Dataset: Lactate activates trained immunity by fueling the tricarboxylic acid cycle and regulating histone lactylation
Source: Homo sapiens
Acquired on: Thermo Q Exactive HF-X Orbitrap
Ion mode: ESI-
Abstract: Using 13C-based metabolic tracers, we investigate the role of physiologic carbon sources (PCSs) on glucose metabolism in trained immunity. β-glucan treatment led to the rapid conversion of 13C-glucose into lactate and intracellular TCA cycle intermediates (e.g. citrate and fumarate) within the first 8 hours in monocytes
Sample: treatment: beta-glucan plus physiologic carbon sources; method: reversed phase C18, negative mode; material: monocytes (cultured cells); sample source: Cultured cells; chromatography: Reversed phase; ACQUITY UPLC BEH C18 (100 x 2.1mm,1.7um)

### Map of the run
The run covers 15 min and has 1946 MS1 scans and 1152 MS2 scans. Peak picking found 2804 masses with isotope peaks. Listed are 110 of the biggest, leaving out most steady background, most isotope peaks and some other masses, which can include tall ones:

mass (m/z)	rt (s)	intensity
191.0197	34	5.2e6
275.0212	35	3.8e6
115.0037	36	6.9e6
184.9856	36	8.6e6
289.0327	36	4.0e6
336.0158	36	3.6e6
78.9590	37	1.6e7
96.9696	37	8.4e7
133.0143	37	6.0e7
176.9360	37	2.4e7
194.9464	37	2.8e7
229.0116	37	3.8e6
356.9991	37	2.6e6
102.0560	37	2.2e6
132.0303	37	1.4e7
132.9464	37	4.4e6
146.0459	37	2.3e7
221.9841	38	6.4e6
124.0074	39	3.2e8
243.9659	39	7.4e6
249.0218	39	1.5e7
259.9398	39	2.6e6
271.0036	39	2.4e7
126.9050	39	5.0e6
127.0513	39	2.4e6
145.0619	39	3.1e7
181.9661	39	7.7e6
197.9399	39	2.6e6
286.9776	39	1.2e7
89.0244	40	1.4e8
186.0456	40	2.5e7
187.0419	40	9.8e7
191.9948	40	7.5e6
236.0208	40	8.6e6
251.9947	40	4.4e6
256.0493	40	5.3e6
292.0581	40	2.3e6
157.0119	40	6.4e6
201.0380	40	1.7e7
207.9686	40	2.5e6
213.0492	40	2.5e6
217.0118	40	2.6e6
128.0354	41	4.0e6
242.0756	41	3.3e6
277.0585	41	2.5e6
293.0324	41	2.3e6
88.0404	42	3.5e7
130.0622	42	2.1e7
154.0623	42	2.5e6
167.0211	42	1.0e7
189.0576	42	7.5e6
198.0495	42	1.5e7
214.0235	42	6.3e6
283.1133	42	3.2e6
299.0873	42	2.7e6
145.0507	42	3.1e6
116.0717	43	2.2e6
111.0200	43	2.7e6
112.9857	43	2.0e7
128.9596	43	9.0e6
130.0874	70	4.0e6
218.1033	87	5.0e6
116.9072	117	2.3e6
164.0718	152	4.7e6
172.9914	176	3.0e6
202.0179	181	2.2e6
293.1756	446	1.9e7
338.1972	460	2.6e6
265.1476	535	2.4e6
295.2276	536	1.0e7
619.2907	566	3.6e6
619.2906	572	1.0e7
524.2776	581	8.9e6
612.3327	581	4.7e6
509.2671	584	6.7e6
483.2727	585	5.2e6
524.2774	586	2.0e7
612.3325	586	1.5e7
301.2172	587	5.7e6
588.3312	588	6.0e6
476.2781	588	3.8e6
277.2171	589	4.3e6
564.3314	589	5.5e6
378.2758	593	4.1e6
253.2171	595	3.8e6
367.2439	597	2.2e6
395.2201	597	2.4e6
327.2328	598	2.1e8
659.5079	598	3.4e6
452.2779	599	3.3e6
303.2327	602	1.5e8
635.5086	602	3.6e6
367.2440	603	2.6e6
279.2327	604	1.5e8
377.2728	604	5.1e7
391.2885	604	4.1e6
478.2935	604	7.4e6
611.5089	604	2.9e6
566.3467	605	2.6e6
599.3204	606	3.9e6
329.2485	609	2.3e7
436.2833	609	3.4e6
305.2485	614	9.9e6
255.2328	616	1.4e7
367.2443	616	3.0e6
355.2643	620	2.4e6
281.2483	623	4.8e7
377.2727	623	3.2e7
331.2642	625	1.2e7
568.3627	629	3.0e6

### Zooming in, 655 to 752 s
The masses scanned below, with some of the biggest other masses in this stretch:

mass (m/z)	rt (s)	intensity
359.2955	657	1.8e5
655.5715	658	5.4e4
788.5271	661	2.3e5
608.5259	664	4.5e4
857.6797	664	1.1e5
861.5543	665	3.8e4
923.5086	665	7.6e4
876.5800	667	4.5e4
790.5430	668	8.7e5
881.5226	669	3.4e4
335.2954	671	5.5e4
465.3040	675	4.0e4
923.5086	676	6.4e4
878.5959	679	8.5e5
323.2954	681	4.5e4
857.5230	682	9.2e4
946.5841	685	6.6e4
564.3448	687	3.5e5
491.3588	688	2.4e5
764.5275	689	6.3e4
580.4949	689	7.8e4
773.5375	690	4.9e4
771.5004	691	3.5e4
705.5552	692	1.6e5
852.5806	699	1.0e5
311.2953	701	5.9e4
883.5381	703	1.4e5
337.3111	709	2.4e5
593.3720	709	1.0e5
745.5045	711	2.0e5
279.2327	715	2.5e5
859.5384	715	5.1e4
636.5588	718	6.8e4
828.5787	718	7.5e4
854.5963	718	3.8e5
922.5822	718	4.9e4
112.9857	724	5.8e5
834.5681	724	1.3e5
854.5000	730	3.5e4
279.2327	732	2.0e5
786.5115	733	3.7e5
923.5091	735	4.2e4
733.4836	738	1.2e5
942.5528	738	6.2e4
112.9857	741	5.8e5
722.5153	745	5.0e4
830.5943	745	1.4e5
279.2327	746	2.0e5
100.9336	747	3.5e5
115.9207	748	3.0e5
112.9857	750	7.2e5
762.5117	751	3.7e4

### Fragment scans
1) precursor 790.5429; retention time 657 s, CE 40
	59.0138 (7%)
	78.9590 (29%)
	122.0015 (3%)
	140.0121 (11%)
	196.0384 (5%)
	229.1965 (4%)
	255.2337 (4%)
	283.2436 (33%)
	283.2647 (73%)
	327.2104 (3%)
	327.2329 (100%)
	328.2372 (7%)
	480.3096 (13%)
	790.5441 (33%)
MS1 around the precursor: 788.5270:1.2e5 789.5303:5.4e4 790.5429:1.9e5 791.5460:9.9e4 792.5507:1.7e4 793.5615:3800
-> Assigned ions: 327.2329 C22H31O2-, 283.2647 C18H35O2-, 283.2436 C21H31-, 78.9590 O3P-. phosphatidylethanolamine; PE 18:0_22:6; C45H78NO8P; [M-H]-.

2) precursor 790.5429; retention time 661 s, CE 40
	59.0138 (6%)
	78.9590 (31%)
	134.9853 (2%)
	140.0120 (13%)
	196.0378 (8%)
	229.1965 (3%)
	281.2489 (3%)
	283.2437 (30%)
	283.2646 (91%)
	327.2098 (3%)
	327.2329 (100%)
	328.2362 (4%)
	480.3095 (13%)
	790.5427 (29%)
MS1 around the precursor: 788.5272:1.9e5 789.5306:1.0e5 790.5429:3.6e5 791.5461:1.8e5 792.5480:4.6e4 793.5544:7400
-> Lipid: PE 18:0_22:6 (C45H78NO8P, [M-H]-). Chain lengths come from the fragments; sn-positions and double-bond positions are open.

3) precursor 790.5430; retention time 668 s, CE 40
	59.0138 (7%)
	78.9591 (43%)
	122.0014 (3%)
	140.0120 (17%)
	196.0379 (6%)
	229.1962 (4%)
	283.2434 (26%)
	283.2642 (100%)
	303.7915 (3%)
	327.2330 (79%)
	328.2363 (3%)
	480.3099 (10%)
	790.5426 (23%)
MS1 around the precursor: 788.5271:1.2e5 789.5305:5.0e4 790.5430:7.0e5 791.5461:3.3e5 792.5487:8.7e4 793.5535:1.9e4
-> phosphatidylethanolamine; PE 18:0_22:6; C45H78NO8P; [M-H]-.

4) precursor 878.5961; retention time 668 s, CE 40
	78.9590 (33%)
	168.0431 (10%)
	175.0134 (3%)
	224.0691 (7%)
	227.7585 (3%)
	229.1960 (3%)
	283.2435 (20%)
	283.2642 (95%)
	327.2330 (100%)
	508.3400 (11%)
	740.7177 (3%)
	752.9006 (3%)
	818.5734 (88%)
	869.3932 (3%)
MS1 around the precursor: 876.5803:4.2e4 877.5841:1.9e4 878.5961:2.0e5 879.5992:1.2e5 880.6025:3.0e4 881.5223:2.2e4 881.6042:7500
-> phosphatidylcholine; PC 18:0_22:6; C48H84NO8P; [M+HCOO]-.

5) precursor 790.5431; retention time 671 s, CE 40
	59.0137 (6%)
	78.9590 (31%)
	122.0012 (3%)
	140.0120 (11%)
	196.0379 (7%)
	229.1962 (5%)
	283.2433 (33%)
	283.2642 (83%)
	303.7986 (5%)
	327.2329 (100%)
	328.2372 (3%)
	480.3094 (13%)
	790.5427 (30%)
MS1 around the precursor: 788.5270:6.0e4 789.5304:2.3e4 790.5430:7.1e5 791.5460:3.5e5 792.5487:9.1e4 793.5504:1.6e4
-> Fragment formulas: 327.2329 C22H31O2-, 283.2642 C18H35O2-, 283.2433 C21H31-. Fragments are those of a phosphatidylethanolamine. Mass fits PE 18:0_22:6, C45H78NO8P, as [M-H]-.

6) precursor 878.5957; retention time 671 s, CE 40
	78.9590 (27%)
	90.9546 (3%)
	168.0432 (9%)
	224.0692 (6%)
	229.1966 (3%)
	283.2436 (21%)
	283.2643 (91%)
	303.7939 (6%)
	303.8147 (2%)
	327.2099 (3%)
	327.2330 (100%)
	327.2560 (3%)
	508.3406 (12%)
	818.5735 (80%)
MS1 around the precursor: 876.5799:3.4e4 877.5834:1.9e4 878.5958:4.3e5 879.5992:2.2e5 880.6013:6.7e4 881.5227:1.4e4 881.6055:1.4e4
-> Fragment formulas: 818.5735 C47H81NO8P-, 327.2330 C22H31O2-, 283.2643 C18H35O2-, 78.9590 O3P-. phosphatidylcholine; PC 18:0_22:6; C48H84NO8P; [M+HCOO]-.

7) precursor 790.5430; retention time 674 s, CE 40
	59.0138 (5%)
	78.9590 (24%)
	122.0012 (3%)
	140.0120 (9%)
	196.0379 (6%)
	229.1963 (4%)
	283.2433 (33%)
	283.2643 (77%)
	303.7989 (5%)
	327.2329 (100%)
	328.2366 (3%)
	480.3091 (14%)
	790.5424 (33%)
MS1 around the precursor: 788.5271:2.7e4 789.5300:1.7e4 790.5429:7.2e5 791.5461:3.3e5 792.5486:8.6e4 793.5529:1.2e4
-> Assigned product ions: 480.3091 C23H47NO7P-, 327.2329 C22H31O2-, 283.2643 C18H35O2-, 283.2433 C21H31-, 140.0120 C2H7NO4P-, 78.9590 O3P-. Lipid: PE 18:0_22:6 (C45H78NO8P, [M-H]-).

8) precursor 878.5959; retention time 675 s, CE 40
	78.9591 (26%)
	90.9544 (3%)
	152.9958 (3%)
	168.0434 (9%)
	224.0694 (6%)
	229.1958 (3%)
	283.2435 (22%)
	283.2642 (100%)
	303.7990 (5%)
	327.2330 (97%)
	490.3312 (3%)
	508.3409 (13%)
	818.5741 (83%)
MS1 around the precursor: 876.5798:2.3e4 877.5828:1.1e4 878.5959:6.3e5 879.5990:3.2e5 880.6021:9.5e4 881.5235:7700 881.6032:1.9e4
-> Assigned product ions: 818.5741 C47H81NO8P-, 327.2330 C22H31O2-, 283.2642 C18H35O2-. Fragments are those of a phosphatidylcholine. Mass fits PC 18:0_22:6, C48H84NO8P, as [M+HCOO]-.

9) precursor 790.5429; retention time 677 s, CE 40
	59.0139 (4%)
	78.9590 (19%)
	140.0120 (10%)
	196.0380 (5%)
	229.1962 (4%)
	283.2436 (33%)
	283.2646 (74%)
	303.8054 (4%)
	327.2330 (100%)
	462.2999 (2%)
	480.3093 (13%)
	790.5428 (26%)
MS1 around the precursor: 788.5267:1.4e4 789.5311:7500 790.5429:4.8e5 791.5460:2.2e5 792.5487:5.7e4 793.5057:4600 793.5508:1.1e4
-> Lipid: PE 18:0_22:6 (C45H78NO8P, [M-H]-).

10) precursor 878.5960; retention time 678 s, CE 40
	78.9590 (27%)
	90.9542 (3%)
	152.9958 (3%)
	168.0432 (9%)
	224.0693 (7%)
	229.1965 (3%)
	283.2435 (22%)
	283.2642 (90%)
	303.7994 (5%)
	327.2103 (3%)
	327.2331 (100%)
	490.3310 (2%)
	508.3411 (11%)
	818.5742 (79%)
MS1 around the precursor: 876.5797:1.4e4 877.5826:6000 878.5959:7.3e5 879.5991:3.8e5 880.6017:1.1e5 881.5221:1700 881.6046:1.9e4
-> [M+HCOO]- of PC 18:0_22:6, C48H84NO8P (rule-based lipid annotation). Chain lengths come from the fragments; sn-positions and double-bond positions are open.

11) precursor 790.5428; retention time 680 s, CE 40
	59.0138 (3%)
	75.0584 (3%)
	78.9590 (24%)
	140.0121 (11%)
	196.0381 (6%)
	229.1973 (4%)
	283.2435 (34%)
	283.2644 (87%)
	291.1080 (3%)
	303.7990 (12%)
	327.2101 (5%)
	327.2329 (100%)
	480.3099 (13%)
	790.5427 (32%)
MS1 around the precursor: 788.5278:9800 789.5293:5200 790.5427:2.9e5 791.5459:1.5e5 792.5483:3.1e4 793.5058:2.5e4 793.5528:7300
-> Fragment formulas: 327.2329 C22H31O2-, 283.2644 C18H35O2-, 283.2435 C21H31-, 78.9590 O3P-. Lipid: PE 18:0_22:6 (C45H78NO8P, [M-H]-). Chain lengths come from the fragments; sn-positions and double-bond positions are open.

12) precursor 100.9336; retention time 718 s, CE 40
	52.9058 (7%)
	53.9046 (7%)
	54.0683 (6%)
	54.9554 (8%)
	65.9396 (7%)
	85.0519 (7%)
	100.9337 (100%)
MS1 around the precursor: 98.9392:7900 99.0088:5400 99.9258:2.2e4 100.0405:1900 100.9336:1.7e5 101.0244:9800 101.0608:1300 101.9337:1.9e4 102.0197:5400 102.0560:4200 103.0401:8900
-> Reads as inorganic or metal-containing ion. Estimated probability 0.65.

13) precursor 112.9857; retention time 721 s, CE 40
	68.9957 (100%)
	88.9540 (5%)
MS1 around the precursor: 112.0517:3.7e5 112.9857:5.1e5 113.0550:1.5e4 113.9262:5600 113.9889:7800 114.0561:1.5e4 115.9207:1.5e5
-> Precursor loses CO2 to 68.9957. C2F3O2-; most likely C2HF3O2 as [M-H]-. No structure assigned. Estimated probability 0.92. Class: Carboxylic acids and derivatives. A better scan would help confirm this.
Ranked candidates for C2HF3O2 [M-H]-: Trifluoroacetic acid, O=C(O)C(F)(F)F: 44% | 2,2-difluoro-2-hydroxyacetyl fluoride, O=C(F)C(O)(F)F: 10% | 3,3,4-trifluorodioxetane, FC1OOC1(F)F: 4% | other: 42%

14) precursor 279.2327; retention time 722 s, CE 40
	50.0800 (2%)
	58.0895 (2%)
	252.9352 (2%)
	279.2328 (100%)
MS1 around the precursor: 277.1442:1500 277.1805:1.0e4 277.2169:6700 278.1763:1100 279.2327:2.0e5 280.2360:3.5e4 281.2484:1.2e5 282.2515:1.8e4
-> Ion formula probably C18H31O2-.

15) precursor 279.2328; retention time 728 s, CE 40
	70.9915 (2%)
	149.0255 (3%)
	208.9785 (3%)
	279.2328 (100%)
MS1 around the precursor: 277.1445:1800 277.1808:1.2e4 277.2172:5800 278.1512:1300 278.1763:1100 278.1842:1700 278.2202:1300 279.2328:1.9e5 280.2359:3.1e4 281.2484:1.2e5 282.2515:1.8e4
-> Ion formula probably C18H31O2-. May be an in-source fragment.

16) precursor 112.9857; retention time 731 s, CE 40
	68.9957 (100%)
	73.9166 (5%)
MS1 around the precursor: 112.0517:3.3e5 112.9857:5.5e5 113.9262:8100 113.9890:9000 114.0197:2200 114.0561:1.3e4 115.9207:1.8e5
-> Precursor loses CO2 to 68.9957. [M-H]- of C2HF3O2; a weak lead is Trifluoroacetic acid, O=C(O)C(F)(F)F or something close to it. Estimated probability 0.51. Class: Carboxylic acids and derivatives.
Ranked candidates for C2HF3O2 [M-H]-: Trifluoroacetic acid, O=C(O)C(F)(F)F: 47% | other: 53%

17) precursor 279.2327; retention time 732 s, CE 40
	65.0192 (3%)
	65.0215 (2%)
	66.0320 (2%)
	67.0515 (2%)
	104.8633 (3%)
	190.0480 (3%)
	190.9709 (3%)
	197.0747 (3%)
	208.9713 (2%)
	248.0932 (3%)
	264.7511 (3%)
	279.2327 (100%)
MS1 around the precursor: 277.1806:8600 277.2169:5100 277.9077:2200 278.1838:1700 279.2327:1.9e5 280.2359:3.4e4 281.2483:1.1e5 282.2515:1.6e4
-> Ion formula probably C18H31O2-. May be an in-source fragment.

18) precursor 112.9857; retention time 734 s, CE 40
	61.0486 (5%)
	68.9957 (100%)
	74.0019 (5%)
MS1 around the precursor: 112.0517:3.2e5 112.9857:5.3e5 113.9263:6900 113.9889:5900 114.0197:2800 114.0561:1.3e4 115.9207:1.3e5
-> Precursor loses CO2 to 68.9957. [M-H]- of C2HF3O2; best candidate, uncertain: Trifluoroacetic acid, O=C(O)C(F)(F)F. Estimated probability 0.55. Class: Carboxylic acids and derivatives.
Ranked candidates for C2HF3O2 [M-H]-: Trifluoroacetic acid, O=C(O)C(F)(F)F: 55% | 2,2-difluoro-2-hydroxyacetyl fluoride, O=C(F)C(O)(F)F: 10% | 3,3,4-trifluorodioxetane, FC1OOC1(F)F: 4% | other: 31%

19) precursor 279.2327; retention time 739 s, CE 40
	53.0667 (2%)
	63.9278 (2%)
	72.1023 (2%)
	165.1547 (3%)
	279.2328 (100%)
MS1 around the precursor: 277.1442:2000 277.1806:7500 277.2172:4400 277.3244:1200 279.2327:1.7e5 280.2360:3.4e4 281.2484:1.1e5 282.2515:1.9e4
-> Ion formula probably C18H31O2-.

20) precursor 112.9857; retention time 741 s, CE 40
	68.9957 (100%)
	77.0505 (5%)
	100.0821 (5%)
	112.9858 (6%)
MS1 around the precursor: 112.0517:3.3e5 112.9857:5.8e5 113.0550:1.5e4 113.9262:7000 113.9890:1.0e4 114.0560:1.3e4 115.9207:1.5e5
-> Precursor loses CO2 to 68.9957. [M-H]- of C2HF3O2; best candidate, uncertain: Trifluoroacetic acid, O=C(O)C(F)(F)F. Estimated probability 0.55. Class: Carboxylic acids and derivatives.
Ranked candidates for C2HF3O2 [M-H]-: Trifluoroacetic acid, O=C(O)C(F)(F)F: 55% | 2,2-difluoro-2-hydroxyacetyl fluoride, O=C(F)C(O)(F)F: 10% | 3,3,4-trifluorodioxetane, FC1OOC1(F)F: 4% | other: 31%

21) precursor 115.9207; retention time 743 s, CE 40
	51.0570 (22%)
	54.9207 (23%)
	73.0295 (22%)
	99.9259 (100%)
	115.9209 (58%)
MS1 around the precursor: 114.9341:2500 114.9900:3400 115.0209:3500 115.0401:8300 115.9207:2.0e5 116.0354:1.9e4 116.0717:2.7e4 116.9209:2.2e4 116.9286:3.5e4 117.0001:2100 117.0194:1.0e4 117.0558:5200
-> Reads as inorganic or metal-containing ion. Estimated probability 0.65.

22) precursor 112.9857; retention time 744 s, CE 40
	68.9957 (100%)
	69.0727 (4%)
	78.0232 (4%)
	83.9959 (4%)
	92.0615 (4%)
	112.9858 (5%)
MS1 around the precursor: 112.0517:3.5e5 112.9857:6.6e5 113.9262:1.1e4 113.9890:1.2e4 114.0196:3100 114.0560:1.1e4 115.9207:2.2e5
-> Precursor loses CO2 to 68.9957. [M-H]- of C2HF3O2; best candidate, uncertain: Trifluoroacetic acid, O=C(O)C(F)(F)F. Estimated probability 0.56.
Ranked candidates for C2HF3O2 [M-H]-: Trifluoroacetic acid, O=C(O)C(F)(F)F: 56% | 2,2-difluoro-2-hydroxyacetyl fluoride, O=C(F)C(O)(F)F: 10% | 3,3,4-trifluorodioxetane, FC1OOC1(F)F: 4% | other: 30%

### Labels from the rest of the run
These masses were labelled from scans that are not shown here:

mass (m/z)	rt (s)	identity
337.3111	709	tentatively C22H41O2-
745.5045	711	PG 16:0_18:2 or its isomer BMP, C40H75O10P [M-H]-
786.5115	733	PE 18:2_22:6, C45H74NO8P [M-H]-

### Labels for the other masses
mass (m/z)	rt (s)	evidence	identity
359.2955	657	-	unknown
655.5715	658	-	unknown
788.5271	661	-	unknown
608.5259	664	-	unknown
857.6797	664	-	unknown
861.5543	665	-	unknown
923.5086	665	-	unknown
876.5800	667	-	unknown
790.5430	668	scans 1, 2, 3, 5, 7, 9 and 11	PE 18:0_22:6, C45H78NO8P [M-H]-
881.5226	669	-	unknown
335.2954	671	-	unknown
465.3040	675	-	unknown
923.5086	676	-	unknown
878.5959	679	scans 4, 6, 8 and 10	PC 18:0_22:6, C48H84NO8P [M+HCOO]-
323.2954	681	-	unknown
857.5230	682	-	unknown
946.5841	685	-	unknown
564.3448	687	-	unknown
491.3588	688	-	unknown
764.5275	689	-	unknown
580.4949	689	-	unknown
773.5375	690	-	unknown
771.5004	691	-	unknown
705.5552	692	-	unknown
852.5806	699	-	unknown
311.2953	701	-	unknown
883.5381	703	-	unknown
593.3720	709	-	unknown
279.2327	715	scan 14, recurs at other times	tentatively C18H31O2- (perhaps background, or a peak's tail)
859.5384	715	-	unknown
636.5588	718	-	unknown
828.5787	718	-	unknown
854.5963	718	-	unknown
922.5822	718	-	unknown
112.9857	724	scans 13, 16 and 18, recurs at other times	tentatively Trifluoroacetic acid or an isomer, C2HF3O2 [M-H]-, usually a lab contaminant (perhaps background, or a peak's tail)
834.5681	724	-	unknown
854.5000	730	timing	probably [M-H+HCOONa]- of the molecule that gives 786.5115 (PE 18:2_22:6)
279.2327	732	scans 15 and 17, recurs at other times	tentatively C18H31O2- (perhaps background, or a peak's tail)
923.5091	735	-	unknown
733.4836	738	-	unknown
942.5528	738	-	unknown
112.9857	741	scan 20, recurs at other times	tentatively Trifluoroacetic acid, C2HF3O2 [M-H]-, usually a lab contaminant (perhaps background, or a peak's tail)
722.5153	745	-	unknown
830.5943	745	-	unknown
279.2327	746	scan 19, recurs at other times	tentatively C18H31O2- (perhaps background, or a peak's tail)
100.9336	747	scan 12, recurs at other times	probably an inorganic or metal-containing ion (perhaps background, or a peak's tail)
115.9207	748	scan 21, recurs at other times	probably an inorganic or metal-containing ion (perhaps background, or a peak's tail)
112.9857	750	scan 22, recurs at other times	tentatively Trifluoroacetic acid, C2HF3O2 [M-H]-, usually a lab contaminant (perhaps background, or a peak's tail)
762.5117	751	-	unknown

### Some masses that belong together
- At 733 s, 2 masses probably come from one molecule, PE 18:2_22:6 (C45H74NO8P): 786.5115 [M-H]- and 854.5000 [M-H+HCOONa]-.